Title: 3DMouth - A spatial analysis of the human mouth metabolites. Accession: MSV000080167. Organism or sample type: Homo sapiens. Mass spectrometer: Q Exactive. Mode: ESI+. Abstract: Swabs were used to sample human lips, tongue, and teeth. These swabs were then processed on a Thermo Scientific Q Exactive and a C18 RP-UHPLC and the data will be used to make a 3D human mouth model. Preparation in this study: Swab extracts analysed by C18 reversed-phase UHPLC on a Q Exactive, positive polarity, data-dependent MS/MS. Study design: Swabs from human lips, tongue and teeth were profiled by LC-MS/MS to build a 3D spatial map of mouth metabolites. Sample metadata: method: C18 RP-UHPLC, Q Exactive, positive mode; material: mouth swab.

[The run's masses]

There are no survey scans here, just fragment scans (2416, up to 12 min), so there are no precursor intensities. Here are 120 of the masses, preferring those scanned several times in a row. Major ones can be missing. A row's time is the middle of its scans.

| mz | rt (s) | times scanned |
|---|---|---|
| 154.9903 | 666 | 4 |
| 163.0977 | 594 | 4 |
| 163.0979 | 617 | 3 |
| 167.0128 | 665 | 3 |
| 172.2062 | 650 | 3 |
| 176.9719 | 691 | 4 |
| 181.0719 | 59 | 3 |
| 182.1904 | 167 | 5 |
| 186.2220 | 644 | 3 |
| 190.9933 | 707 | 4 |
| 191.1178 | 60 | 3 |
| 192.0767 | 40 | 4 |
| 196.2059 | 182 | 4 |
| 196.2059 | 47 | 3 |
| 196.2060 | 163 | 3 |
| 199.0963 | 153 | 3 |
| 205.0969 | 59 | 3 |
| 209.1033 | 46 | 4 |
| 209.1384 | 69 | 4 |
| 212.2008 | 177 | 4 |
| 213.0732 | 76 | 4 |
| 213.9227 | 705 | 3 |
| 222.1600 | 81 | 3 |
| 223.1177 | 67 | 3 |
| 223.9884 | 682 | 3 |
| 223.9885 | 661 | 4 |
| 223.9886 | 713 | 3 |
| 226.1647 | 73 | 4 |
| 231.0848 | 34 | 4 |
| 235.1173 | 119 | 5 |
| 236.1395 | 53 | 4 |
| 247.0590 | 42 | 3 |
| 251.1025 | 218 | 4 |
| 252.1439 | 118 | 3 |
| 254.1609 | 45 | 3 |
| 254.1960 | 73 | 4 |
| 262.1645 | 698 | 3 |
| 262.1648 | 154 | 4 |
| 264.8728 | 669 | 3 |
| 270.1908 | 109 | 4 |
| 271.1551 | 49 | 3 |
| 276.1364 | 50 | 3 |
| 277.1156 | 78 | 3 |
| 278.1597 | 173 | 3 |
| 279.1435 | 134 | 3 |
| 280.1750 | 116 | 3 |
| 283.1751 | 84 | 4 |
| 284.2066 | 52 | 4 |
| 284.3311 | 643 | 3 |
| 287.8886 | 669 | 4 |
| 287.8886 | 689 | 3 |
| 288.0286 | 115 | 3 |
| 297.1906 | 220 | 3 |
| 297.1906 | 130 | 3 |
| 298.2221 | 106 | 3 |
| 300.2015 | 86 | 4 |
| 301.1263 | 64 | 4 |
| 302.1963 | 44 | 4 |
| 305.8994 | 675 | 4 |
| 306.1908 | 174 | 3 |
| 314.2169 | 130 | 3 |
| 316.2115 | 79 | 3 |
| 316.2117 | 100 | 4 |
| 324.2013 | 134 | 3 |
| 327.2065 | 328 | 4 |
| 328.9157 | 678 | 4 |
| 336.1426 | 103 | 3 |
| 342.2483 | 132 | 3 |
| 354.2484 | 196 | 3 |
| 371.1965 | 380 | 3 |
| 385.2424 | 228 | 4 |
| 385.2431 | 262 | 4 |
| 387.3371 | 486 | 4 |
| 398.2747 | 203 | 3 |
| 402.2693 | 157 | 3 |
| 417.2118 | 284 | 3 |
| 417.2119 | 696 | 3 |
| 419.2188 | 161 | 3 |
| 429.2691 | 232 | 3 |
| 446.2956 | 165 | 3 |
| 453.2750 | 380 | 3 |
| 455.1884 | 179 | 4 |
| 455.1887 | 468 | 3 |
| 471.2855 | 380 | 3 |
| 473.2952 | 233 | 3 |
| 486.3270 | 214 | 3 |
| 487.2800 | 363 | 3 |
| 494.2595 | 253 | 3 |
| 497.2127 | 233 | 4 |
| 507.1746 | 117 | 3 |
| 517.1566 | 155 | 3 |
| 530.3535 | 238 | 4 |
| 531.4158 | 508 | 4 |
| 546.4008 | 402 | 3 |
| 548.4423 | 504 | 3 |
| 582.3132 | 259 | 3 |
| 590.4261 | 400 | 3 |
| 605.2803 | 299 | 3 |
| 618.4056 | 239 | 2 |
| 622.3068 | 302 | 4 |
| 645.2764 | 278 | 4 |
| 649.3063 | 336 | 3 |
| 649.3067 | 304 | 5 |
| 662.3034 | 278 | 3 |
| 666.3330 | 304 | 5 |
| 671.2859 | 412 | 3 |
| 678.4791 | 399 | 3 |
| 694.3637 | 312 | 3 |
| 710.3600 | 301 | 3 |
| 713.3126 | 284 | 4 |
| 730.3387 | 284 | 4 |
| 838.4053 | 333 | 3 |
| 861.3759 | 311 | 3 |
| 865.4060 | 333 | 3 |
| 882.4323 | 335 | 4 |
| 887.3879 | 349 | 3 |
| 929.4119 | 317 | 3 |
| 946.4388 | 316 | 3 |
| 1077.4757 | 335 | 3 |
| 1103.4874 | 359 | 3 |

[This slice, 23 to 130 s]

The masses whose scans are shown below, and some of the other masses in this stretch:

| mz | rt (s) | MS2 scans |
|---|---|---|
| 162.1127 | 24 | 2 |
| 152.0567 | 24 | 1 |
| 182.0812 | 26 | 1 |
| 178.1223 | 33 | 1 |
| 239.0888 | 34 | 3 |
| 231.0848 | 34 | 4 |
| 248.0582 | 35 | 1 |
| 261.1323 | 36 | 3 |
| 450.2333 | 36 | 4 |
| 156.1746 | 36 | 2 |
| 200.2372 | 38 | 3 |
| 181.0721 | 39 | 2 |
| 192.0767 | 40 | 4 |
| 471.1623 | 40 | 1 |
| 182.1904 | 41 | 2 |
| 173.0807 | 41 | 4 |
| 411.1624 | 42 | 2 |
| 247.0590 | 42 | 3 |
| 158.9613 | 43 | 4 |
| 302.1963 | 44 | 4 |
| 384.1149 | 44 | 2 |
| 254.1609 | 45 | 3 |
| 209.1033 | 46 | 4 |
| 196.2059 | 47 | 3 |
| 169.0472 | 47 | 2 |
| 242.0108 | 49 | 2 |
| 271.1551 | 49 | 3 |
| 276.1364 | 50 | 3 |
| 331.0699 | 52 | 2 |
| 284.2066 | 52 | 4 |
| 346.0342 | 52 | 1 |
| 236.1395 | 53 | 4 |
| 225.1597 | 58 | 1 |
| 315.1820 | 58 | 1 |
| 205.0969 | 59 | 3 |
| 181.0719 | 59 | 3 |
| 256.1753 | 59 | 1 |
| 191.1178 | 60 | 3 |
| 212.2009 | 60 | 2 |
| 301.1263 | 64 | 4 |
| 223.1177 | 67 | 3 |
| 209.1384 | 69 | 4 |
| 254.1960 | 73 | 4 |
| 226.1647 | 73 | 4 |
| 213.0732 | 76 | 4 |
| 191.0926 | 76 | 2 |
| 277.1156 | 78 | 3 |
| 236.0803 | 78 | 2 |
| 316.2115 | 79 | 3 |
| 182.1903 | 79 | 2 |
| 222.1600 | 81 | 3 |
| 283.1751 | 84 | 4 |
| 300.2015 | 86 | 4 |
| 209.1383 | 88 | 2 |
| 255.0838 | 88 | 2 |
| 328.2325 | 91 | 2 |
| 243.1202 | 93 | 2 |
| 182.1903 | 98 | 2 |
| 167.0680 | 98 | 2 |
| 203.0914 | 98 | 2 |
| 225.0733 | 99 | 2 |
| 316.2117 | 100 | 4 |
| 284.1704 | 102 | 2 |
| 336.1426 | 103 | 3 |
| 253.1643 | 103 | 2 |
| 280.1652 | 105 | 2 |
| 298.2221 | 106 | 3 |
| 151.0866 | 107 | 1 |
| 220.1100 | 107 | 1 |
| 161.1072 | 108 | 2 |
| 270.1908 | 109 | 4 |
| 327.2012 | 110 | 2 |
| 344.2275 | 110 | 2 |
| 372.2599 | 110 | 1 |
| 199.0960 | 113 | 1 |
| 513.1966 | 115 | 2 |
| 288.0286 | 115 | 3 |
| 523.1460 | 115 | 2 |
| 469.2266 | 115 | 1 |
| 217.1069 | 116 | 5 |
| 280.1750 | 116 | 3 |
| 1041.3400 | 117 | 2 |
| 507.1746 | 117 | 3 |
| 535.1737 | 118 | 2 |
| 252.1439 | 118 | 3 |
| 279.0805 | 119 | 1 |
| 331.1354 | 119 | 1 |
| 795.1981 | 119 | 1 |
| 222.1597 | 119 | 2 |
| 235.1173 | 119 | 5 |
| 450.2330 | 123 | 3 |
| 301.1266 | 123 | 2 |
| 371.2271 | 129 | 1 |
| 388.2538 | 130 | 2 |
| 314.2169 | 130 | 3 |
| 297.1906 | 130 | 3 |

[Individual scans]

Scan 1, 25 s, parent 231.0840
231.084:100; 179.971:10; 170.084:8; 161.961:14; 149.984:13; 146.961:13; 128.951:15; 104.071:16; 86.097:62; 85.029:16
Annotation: Ion formula probably C9H12N4NaO2+. This ion alone may not settle the call.

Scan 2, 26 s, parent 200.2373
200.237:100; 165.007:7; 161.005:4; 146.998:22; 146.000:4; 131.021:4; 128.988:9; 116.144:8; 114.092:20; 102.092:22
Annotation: Ion formula probably C13H30N+.

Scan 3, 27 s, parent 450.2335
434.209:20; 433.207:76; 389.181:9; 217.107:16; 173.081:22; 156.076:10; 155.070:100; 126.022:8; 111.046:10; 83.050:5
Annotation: Likely 1,4,7,14,17,20-hexaoxacyclohexacosane-8,13,21,26-tetrone, O=C1CCCCC(=O)OCCOCCOC(=O)CCCCC(=O)OCCOCCO1 (C20H32O10, [M+NH4]+). Class: Carboxylic acids and derivatives.
Ranked candidates for C20H32O10 [M+NH4]+:
  74% 1,4,7,14,17,20-hexaoxacyclohexacosane-8,13,21,26-tetrone, O=C1CCCCC(=O)OCCOCCOC(=O)CCCCC(=O)OCCOCCO1
  26% other
Fragment ions:
  83.050 C5H7O+
  217.107 C10H17O5+
  389.181 C18H29O9+ loss of C2H7NO
  433.207 C20H33O10+ loss of NH3

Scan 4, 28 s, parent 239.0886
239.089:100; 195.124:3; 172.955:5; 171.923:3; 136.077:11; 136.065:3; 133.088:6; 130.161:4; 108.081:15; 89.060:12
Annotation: By mass alone: 89.060 C4H9O2+. Possible markers: 89.060 (polyethylene glycol unit).

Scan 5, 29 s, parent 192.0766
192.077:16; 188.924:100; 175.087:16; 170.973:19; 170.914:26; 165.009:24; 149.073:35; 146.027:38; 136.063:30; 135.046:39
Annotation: The ion is C9H10N3O2+. This scan alone may not settle the call. Some main peaks are unassigned, so the spectrum may be mixed.

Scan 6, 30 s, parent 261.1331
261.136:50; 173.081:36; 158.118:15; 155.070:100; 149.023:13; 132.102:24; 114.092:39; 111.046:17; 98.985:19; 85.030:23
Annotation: By mass alone: 85.030 C4H5O2+.

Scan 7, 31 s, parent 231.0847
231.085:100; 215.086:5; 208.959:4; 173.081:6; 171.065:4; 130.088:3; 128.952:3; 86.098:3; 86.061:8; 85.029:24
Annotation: Ion formula probably C9H12N4NaO2+. This ion alone may not settle the call.
Fragment ions:
  85.029 C4H5O2+
  86.061 C4H8NO+
  171.065 C7H8N4Na+ loss of C2H4O2
  231.085 precursor

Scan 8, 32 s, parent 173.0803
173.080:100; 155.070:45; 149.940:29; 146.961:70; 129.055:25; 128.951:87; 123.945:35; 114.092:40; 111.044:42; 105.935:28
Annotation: The ion is C8H13O4+. This scan alone may not settle the call. Some main peaks are unassigned, so the spectrum may be mixed.

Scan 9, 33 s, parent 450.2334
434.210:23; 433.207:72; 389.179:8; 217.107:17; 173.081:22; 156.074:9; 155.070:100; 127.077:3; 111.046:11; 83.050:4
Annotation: Likely 1,4,7,14,17,20-hexaoxacyclohexacosane-8,13,21,26-tetrone, O=C1CCCCC(=O)OCCOCCOC(=O)CCCCC(=O)OCCOCCO1 (C20H32O10, [M+NH4]+). Class: Carboxylic acids and derivatives.
Ranked candidates for C20H32O10 [M+NH4]+:
  74% 1,4,7,14,17,20-hexaoxacyclohexacosane-8,13,21,26-tetrone, O=C1CCCCC(=O)OCCOCCOC(=O)CCCCC(=O)OCCOCCO1
  26% other
Fragment ions:
  83.050 C5H7O+
  217.107 C10H17O5+
  389.179 C18H29O9+ loss of C2H7NO
  433.207 C20H33O10+ loss of NH3

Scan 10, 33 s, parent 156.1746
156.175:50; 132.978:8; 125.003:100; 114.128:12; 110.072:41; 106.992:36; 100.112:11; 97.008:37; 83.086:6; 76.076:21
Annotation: The ion is C10H22N+. Some main peaks are unassigned, so the spectrum may be mixed.

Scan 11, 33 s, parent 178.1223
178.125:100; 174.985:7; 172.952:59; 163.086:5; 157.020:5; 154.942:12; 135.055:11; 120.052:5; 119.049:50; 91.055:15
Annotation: Mass differences fit C3H9N to 119.049. By mass alone: 91.055 C7H7+. Possible markers: 91.055 (benzyl or tropylium).

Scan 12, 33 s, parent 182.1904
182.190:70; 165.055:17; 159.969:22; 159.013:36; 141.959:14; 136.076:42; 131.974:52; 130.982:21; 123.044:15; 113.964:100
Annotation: C12H24N+; most likely C12H23N as [M+H]+. No structure assigned. Some main peaks are unassigned, so the spectrum may be mixed.

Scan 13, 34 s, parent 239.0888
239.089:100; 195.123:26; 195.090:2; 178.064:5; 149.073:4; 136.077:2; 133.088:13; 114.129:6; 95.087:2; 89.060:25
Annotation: The ion is C10H16NaO5+. This ion alone may not settle the call.

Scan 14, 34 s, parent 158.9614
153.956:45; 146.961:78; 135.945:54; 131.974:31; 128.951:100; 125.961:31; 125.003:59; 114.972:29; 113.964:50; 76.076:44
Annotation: Reads as salt cluster ion.

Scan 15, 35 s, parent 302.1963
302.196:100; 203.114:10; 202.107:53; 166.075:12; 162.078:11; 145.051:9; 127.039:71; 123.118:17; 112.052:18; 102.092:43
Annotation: C15H28NO5+; most likely C15H27NO5 as [M+H]+. No structure assigned. This scan alone may not settle the call.
Ranked candidates for C15H27NO5 [M+H]+:
  42% CC1(C)CC(O)CC(C)(C)N1CCOC(=O)CCC(=O)O
  58% other
Fragment ions:
  102.092 C5H12NO+
  123.118 C9H15+
  127.039 C6H7O3+
  202.107 C9H16NO4+
  302.196 precursor

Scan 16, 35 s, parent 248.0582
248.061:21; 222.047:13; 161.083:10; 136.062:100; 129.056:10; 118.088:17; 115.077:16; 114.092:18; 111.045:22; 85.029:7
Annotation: By mass alone: 85.029 C4H5O2+. Formula candidates: C9H14NO5S+ 0.14.

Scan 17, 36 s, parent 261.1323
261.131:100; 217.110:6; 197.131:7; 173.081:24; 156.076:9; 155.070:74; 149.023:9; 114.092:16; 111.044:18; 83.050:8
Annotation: Reads as magnesium adduct ion (MgC12H19N3O2+).

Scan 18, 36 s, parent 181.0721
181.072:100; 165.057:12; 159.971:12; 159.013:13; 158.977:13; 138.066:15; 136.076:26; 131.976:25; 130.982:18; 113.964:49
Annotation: C7H9N4O2+; most likely C7H8N4O2 as [M+H]+. No structure assigned. Some main peaks are unassigned, so the spectrum may be mixed.

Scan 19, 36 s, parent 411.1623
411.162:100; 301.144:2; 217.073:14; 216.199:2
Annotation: The ion is C18H28NaO9+. This ion alone may not settle the call.

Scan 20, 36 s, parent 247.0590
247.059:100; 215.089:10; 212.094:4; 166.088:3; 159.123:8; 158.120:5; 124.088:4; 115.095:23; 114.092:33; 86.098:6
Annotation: Ion formula probably C9H12KN4O2+. This ion alone may not settle the call.

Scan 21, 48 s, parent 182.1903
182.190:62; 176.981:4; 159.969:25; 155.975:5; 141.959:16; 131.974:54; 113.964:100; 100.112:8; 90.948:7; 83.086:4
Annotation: The ion is C12H24N+. Some main peaks are unassigned, so the spectrum may be mixed.

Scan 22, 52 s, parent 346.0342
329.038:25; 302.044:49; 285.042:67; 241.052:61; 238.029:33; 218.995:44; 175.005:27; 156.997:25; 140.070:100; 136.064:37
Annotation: Reads as iron adduct ion (FeC12H18O8+).

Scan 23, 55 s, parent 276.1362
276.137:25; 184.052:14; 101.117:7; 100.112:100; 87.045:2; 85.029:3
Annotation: By mass alone: 100.112 C6H14N+. Formula candidates: C12H23NO4P+ 0.31.

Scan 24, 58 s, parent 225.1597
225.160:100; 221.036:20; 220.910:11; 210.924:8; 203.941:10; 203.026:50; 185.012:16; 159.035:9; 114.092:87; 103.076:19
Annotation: Ion formula probably C12H21N2O2+.

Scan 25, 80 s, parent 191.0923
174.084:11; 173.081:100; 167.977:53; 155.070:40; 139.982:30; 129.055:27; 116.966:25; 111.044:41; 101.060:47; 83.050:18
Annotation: C8H15O5+; most likely C8H14O5 as [M+H]+. No structure assigned. This scan alone may not settle the call.
Ranked candidates for C8H14O5 [M+H]+:
  34% 6-(2-hydroxyethoxy)-6-oxohexanoic acid, O=C(O)CCCCC(=O)OCCO
  4% 5-(2-hydroxy-1,3-dioxolan-2-yl)pentanoic acid, O=C(O)CCCCC1(O)OCCO1
  62% other
Fragment ions:
  83.050 C5H7O+
  101.060 C5H9O2+ loss of C3H6O3
  111.044 C6H7O2+
  129.055 C6H9O3+ loss of C2H6O2

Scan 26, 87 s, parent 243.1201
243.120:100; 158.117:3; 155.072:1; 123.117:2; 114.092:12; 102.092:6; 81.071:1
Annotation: The ion is C10H20NaO5+. This ion alone may not settle the call.

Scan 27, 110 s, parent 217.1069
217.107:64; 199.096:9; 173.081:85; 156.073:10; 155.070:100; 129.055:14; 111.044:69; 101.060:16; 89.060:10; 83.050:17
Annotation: The ion is C10H17O5+.
Fragment ions:
  83.050 C5H7O+
  89.060 C4H9O2+
  101.060 C5H9O2+
  111.044 C6H7O2+
  129.055 C6H9O3+ loss of C4H8O2
  199.096 C10H15O4+ loss of H2O
  217.107 precursor

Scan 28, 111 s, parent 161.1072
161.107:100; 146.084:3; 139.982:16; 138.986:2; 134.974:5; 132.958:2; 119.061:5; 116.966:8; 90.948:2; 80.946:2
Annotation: Ion formula probably C10H13N2+. The call may need more than this one scan.

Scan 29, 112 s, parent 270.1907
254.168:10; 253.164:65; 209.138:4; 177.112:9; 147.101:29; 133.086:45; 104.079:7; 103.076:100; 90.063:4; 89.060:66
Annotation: C11H24O6, seen as [M+NH4]+; assigned to 2,5,8,11,14-Pentaoxahexadecan-16-ol, COCCOCCOCCOCCOCCO. Class: Organooxygen compounds.
Ranked candidates for C11H24O6 [M+NH4]+:
  95% 2,5,8,11,14-Pentaoxahexadecan-16-ol, COCCOCCOCCOCCOCCO
  5% other
Fragment ions:
  89.060 C4H9O2+
  103.076 C5H11O2+ (piece *CCOCCOC)
  147.101 C7H15O3+ (piece *CCOCCOCCOC)
  177.112 C8H17O4+
  209.138 C9H21O5+ loss of C2H7NO
  253.164 C11H25O6+ loss of NH3

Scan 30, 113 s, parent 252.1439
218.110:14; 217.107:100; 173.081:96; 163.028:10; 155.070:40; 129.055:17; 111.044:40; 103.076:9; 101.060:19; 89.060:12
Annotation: Tentatively 6-[2-(2-hydroxyethoxy)ethoxy]-6-oxohexanoic acid, O=C(O)CCCCC(=O)OCCOCCO or a related isomer (C10H18O6, [M+NH4]+).
Ranked candidates for C10H18O6 [M+NH4]+:
  41% 6-[2-(2-hydroxyethoxy)ethoxy]-6-oxohexanoic acid, O=C(O)CCCCC(=O)OCCOCCO
  22% bis(2-hydroxyethyl) hexanedioate, O=C(CCCCC(=O)OCCO)OCCO
  4% bis(2-hydroxyethyl) 3-methylpentanedioate, CC(CC(=O)OCCO)CC(=O)OCCO
  33% other
Fragment ions:
  89.060 C4H9O2+
  101.060 C5H9O2+
  103.076 C5H11O2+
  111.044 C6H7O2+
  129.055 C6H9O3+
  217.107 C10H17O5+ loss of H2O + NH3

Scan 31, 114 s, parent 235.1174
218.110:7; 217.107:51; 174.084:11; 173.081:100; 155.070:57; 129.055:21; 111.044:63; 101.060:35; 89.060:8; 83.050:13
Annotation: Comes out with scan 30, and together they fit one molecule, C10H18O6, as [M+NH4]+ there and [M+H]+ here. That would make the ion C10H19O6+.
Ranked candidates for C10H18O6 [M+H]+:
  52% 6-[2-(2-hydroxyethoxy)ethoxy]-6-oxohexanoic acid, O=C(O)CCCCC(=O)OCCOCCO
  18% bis(2-hydroxyethyl) hexanedioate, O=C(CCCCC(=O)OCCO)OCCO
  30% other
Fragment ions:
  83.050 C5H7O+
  89.060 C4H9O2+
  101.060 C5H9O2+
  111.044 C6H7O2+
  129.055 C6H9O3+
  217.107 C10H17O5+ loss of H2O

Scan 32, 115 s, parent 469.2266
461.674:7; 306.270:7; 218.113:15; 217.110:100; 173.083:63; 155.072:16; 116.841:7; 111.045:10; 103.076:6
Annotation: Comes out with scan 30, and the two masses fit one molecule, C10H18O6, as [M+NH4]+ there and [2M+H]+ here. That would make the ion C20H37O12+.

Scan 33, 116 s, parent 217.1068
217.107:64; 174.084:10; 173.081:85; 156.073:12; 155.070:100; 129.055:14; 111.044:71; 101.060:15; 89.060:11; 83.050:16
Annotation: The ion is C10H17O5+.
Fragment ions:
  83.050 C5H7O+
  89.060 C4H9O2+
  101.060 C5H9O2+
  111.044 C6H7O2+
  129.055 C6H9O3+ loss of C4H8O2
  217.107 precursor

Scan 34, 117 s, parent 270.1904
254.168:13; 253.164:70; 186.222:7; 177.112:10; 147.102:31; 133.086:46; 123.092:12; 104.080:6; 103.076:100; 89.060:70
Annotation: C11H24O6, seen as [M+NH4]+; assigned to 2,5,8,11,14-Pentaoxahexadecan-16-ol, COCCOCCOCCOCCOCCO. Class: Organooxygen compounds.
Ranked candidates for C11H24O6 [M+NH4]+:
  94% 2,5,8,11,14-Pentaoxahexadecan-16-ol, COCCOCCOCCOCCOCCO
  6% other
Fragment ions:
  89.060 C4H9O2+
  103.076 C5H11O2+ (piece *CCOCCOC)
  147.102 C7H15O3+ (piece *CCOCCOCCOC)
  177.112 C8H17O4+
  253.164 C11H25O6+ loss of NH3

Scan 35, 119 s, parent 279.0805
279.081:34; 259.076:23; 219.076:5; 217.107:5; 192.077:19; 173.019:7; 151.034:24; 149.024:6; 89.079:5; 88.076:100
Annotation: Comes out with scan 30, and together they fit one molecule, C10H18O6, as [M+NH4]+ there and [M+2Na-H]+ here. From this scan alone: Mass differences fit HF to 259.076. By mass alone: 88.076 C4H10NO+. Formula candidates: C13H15N2O3S+ 0.13.

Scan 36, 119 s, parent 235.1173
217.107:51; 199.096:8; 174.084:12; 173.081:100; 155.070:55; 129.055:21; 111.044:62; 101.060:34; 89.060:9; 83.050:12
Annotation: Appears at about the same time as scan 30, and the two masses fit one molecule, C10H18O6, as [M+NH4]+ there and [M+H]+ here. So this ion is probably C10H19O6+.
Ranked candidates for C10H18O6 [M+H]+:
  52% 6-[2-(2-hydroxyethoxy)ethoxy]-6-oxohexanoic acid, O=C(O)CCCCC(=O)OCCOCCO
  18% bis(2-hydroxyethyl) hexanedioate, O=C(CCCCC(=O)OCCO)OCCO
  30% other
Fragment ions:
  83.050 C5H7O+
  89.060 C4H9O2+
  101.060 C5H9O2+
  111.044 C6H7O2+
  129.055 C6H9O3+
  199.096 C10H15O4+ loss of 2 H2O
  217.107 C10H17O5+ loss of H2O

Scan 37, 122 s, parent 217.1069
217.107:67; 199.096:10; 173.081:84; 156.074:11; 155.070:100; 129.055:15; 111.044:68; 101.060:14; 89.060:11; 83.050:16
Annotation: The ion is C10H17O5+.
Fragment ions:
  83.050 C5H7O+
  89.060 C4H9O2+
  101.060 C5H9O2+
  111.044 C6H7O2+
  129.055 C6H9O3+ loss of C4H8O2
  199.096 C10H15O4+ loss of H2O
  217.107 precursor

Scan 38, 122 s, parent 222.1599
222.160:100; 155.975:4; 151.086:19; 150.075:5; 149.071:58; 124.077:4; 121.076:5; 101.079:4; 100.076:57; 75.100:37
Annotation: C12H20N3O+; most likely C12H19N3O as [M+H]+. No structure assigned. Class: Benzene and substituted derivatives.
Ranked candidates for C12H19N3O [M+H]+:
  12% 3-(3-amino-4-methylphenyl)-1,1-diethylurea, CCN(CC)C(=O)Nc1ccc(C)c(N)c1
  11% 3-(3-amino-2-methylphenyl)-1,1-diethylurea, CCN(CC)C(=O)Nc1cccc(N)c1C
  8% 3-(5-amino-2-methylphenyl)-1,1-diethylurea, CCN(CC)C(=O)Nc1cc(N)ccc1C
  69% other
Fragment ions:
  100.076 C5H10NO+
  121.076 C7H9N2+
  149.071 C8H9N2O+ loss of C4H11N
  151.086 C8H11N2O+ loss of C4H9N
  222.160 precursor

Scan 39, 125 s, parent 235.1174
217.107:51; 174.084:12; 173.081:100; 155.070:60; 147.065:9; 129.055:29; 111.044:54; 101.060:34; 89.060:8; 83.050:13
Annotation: This mass peaks at the same time as that of scan 30, and together they fit one molecule, C10H18O6, as [M+NH4]+ there and [M+H]+ here. The ion is then C10H19O6+.
Ranked candidates for C10H18O6 [M+H]+:
  52% 6-[2-(2-hydroxyethoxy)ethoxy]-6-oxohexanoic acid, O=C(O)CCCCC(=O)OCCOCCO
  18% bis(2-hydroxyethyl) hexanedioate, O=C(CCCCC(=O)OCCO)OCCO
  30% other
Fragment ions:
  83.050 C5H7O+
  89.060 C4H9O2+
  101.060 C5H9O2+
  111.044 C6H7O2+
  129.055 C6H9O3+
  147.065 C6H11O4+ loss of C4H8O2
  217.107 C10H17O5+ loss of H2O

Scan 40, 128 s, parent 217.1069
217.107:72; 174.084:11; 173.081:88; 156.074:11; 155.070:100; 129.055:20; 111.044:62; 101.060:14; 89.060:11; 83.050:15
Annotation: The ion is C10H17O5+. May be an in-source fragment.
Fragment ions:
  83.050 C5H7O+
  89.060 C4H9O2+
  101.060 C5H9O2+
  111.044 C6H7O2+
  129.055 C6H9O3+ loss of C4H8O2
  217.107 precursor

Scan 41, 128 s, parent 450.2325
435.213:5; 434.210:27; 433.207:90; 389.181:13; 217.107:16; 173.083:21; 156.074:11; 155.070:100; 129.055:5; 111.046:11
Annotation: The ion is C20H36NO10+. Class: Carboxylic acids and derivatives.
Fragment ions:
  129.055 C6H9O3+
  217.107 C10H17O5+
  389.181 C18H29O9+ loss of C2H7NO
  433.207 C20H33O10+ loss of NH3

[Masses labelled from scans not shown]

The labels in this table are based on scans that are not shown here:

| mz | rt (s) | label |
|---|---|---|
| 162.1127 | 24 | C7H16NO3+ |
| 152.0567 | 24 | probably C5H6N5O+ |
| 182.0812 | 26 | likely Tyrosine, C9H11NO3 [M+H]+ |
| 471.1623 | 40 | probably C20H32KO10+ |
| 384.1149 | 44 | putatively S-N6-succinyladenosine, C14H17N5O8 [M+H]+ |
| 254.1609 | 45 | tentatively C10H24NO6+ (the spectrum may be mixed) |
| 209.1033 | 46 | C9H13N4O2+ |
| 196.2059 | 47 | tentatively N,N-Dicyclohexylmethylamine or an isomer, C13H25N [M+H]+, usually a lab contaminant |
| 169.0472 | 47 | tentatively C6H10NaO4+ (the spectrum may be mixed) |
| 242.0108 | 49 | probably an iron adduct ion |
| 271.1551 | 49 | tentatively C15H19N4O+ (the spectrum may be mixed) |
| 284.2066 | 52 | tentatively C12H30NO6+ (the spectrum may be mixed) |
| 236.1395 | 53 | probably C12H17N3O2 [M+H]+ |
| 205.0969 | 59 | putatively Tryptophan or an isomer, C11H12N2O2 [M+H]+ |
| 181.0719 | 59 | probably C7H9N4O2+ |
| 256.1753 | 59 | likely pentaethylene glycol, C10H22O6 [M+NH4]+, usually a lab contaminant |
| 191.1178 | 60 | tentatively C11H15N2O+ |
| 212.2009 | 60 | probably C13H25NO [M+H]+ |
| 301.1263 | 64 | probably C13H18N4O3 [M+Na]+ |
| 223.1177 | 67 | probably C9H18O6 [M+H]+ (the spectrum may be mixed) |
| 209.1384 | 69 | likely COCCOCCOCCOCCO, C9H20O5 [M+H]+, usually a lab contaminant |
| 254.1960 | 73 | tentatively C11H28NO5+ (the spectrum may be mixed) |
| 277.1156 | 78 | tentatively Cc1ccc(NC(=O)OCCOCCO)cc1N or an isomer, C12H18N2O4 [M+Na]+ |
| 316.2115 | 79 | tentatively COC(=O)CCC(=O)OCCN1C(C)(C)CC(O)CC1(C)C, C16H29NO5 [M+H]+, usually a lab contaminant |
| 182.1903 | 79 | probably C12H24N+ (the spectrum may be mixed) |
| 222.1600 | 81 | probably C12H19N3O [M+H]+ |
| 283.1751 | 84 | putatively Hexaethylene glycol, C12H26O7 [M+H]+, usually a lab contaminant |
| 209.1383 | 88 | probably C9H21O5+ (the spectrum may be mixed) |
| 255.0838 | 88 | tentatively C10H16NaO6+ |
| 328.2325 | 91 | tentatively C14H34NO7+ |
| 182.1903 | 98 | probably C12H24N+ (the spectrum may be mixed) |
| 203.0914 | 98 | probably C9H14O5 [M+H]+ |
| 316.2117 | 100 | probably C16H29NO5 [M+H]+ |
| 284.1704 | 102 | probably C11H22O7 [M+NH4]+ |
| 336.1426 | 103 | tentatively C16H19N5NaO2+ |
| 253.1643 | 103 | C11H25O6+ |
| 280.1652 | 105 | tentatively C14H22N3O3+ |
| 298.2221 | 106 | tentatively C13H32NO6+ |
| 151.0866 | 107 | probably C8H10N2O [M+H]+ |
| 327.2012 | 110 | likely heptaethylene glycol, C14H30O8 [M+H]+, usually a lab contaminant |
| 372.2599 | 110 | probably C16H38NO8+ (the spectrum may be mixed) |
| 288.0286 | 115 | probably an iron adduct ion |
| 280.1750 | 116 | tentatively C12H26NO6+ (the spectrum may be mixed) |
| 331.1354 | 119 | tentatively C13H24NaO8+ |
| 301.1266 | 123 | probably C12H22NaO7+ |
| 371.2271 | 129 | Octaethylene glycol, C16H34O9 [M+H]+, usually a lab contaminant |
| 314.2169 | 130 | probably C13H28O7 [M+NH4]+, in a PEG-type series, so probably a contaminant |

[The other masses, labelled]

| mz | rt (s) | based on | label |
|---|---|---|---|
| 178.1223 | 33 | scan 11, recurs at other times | no label (perhaps background, or a peak's tail) |
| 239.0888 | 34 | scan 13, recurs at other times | probably C10H16NaO5+ (perhaps background, or a peak's tail) |
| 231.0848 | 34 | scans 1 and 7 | tentatively C9H12N4NaO2+ |
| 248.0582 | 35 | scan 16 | no label |
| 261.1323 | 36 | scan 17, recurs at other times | probably a magnesium adduct ion (perhaps background, or a peak's tail) |
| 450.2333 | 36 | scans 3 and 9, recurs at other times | likely 1,4,7,14,17,20-hexaoxacyclohexacosane-8,13,21,26-tetrone, C20H32O10 [M+NH4]+, usually a lab contaminant (perhaps background, or a peak's tail) |
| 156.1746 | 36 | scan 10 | probably C10H22N+ (the spectrum may be mixed) |
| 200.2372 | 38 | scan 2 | tentatively C13H30N+ |
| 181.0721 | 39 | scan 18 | probably C7H8N4O2 [M+H]+ (the spectrum may be mixed) |
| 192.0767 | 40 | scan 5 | probably C9H10N3O2+ (the spectrum may be mixed) |
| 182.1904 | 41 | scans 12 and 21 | probably C12H23N [M+H]+ (the spectrum may be mixed) |
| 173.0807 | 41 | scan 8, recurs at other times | probably C8H13O4+ (the spectrum may be mixed) (perhaps background, or a peak's tail) |
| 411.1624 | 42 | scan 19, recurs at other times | probably C18H28NaO9+ (perhaps background, or a peak's tail) |
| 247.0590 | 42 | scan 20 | tentatively C9H12KN4O2+ |
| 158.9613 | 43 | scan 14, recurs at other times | probably a salt cluster ion (perhaps background, or a peak's tail) |
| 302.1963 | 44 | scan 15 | probably C15H27NO5 [M+H]+ |
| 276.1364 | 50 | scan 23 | no label |
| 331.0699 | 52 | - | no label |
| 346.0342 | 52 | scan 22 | probably an iron adduct ion |
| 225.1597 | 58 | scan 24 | tentatively C12H21N2O2+ |
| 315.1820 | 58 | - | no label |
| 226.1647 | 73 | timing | probably [M+NH4]+ of the molecule that gives 209.1384 (likely COCCOCCOCCOCCO), usually a lab contaminant |
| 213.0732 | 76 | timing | probably [M+Na]+ of the molecule that gives 191.0926 (C8H14O5) |
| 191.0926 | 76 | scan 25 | probably C8H14O5 [M+H]+ |
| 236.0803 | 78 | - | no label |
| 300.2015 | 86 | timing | probably [M+NH4]+ of the molecule that gives 283.1751 (putatively Hexaethylene glycol), usually a lab contaminant |
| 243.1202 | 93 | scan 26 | probably C10H20NaO5+ |
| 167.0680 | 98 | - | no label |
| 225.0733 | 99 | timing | probably [M+Na]+ of the molecule that gives 203.0914 (C9H14O5) |
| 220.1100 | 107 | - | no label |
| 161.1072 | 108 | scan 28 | tentatively C10H13N2+ |
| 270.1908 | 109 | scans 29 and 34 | 2,5,8,11,14-Pentaoxahexadecan-16-ol, C11H24O6 [M+NH4]+, usually a lab contaminant |
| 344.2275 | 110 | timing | probably [M+NH4]+ of the molecule that gives 327.2012 (likely heptaethylene glycol), usually a lab contaminant |
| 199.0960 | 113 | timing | probably [M+H-2H2O]+ of the molecule that gives 252.1439 (C10H18O6), usually a lab contaminant |
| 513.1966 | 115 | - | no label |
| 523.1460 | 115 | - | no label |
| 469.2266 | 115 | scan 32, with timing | probably [2M+H]+ of the molecule that gives 252.1439 (C10H18O6), usually a lab contaminant |
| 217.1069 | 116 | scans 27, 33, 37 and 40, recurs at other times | C10H17O5+ (perhaps background, or a peak's tail) |
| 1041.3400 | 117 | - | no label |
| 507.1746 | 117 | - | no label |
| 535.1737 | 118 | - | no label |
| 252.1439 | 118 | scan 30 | tentatively 6-[2-(2-hydroxyethoxy)ethoxy]-6-oxohexanoic acid or an isomer, C10H18O6 [M+NH4]+, usually a lab contaminant |
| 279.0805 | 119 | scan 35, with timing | probably [M+2Na-H]+ of the molecule that gives 252.1439 (C10H18O6), usually a lab contaminant |
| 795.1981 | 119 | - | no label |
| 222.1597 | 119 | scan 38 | probably C12H19N3O [M+H]+ |
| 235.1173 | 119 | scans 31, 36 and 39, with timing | probably [M+H]+ of the molecule that gives 252.1439 (C10H18O6), usually a lab contaminant |
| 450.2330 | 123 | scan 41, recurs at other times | C20H36NO10+ (perhaps background, or a peak's tail) |
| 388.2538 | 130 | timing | probably [M+NH4]+ of the molecule that gives 371.2271 (Octaethylene glycol), usually a lab contaminant |
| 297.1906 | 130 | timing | probably [M+H]+ of the molecule that gives 314.2169 (C13H28O7), in a PEG-type series, so probably a contaminant |

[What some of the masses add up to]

- At 69 s, 2 masses probably come from one molecule, likely COCCOCCOCCOCCO (C9H20O5), usually a lab contaminant: 209.1384 [M+H]+ and 226.1647 [M+NH4]+.
- At 76 s, 2 masses probably come from one molecule, C8H14O5: 191.0926 [M+H]+ and 213.0732 [M+Na]+.
- At 84 s, 2 masses probably come from one molecule, putatively Hexaethylene glycol (C12H26O7), usually a lab contaminant: 283.1751 [M+H]+ and 300.2015 [M+NH4]+.
- At 98 s, 2 masses probably come from one molecule, C9H14O5: 203.0914 [M+H]+ and 225.0733 [M+Na]+.
- At 110 s, 2 masses probably come from one molecule, likely heptaethylene glycol (C14H30O8), usually a lab contaminant: 327.2012 [M+H]+ and 344.2275 [M+NH4]+.
- At 118 s, 5 masses probably come from one molecule, tentatively 6-[2-(2-hydroxyethoxy)ethoxy]-6-oxohexanoic acid or an isomer (C10H18O6), usually a lab contaminant: 252.1439 [M+NH4]+, 235.1173 [M+H]+, 199.0960 [M+H-2H2O]+, 279.0805 [M+2Na-H]+ and 469.2266 [2M+H]+.
- At 129 s, 2 masses probably come from one molecule, Octaethylene glycol (C16H34O9), usually a lab contaminant: 371.2271 [M+H]+ and 388.2538 [M+NH4]+.
- At 130 s, 2 masses probably come from one molecule, C13H28O7, in a PEG-type series, so probably a contaminant: 314.2169 [M+NH4]+ and 297.1906 [M+H]+.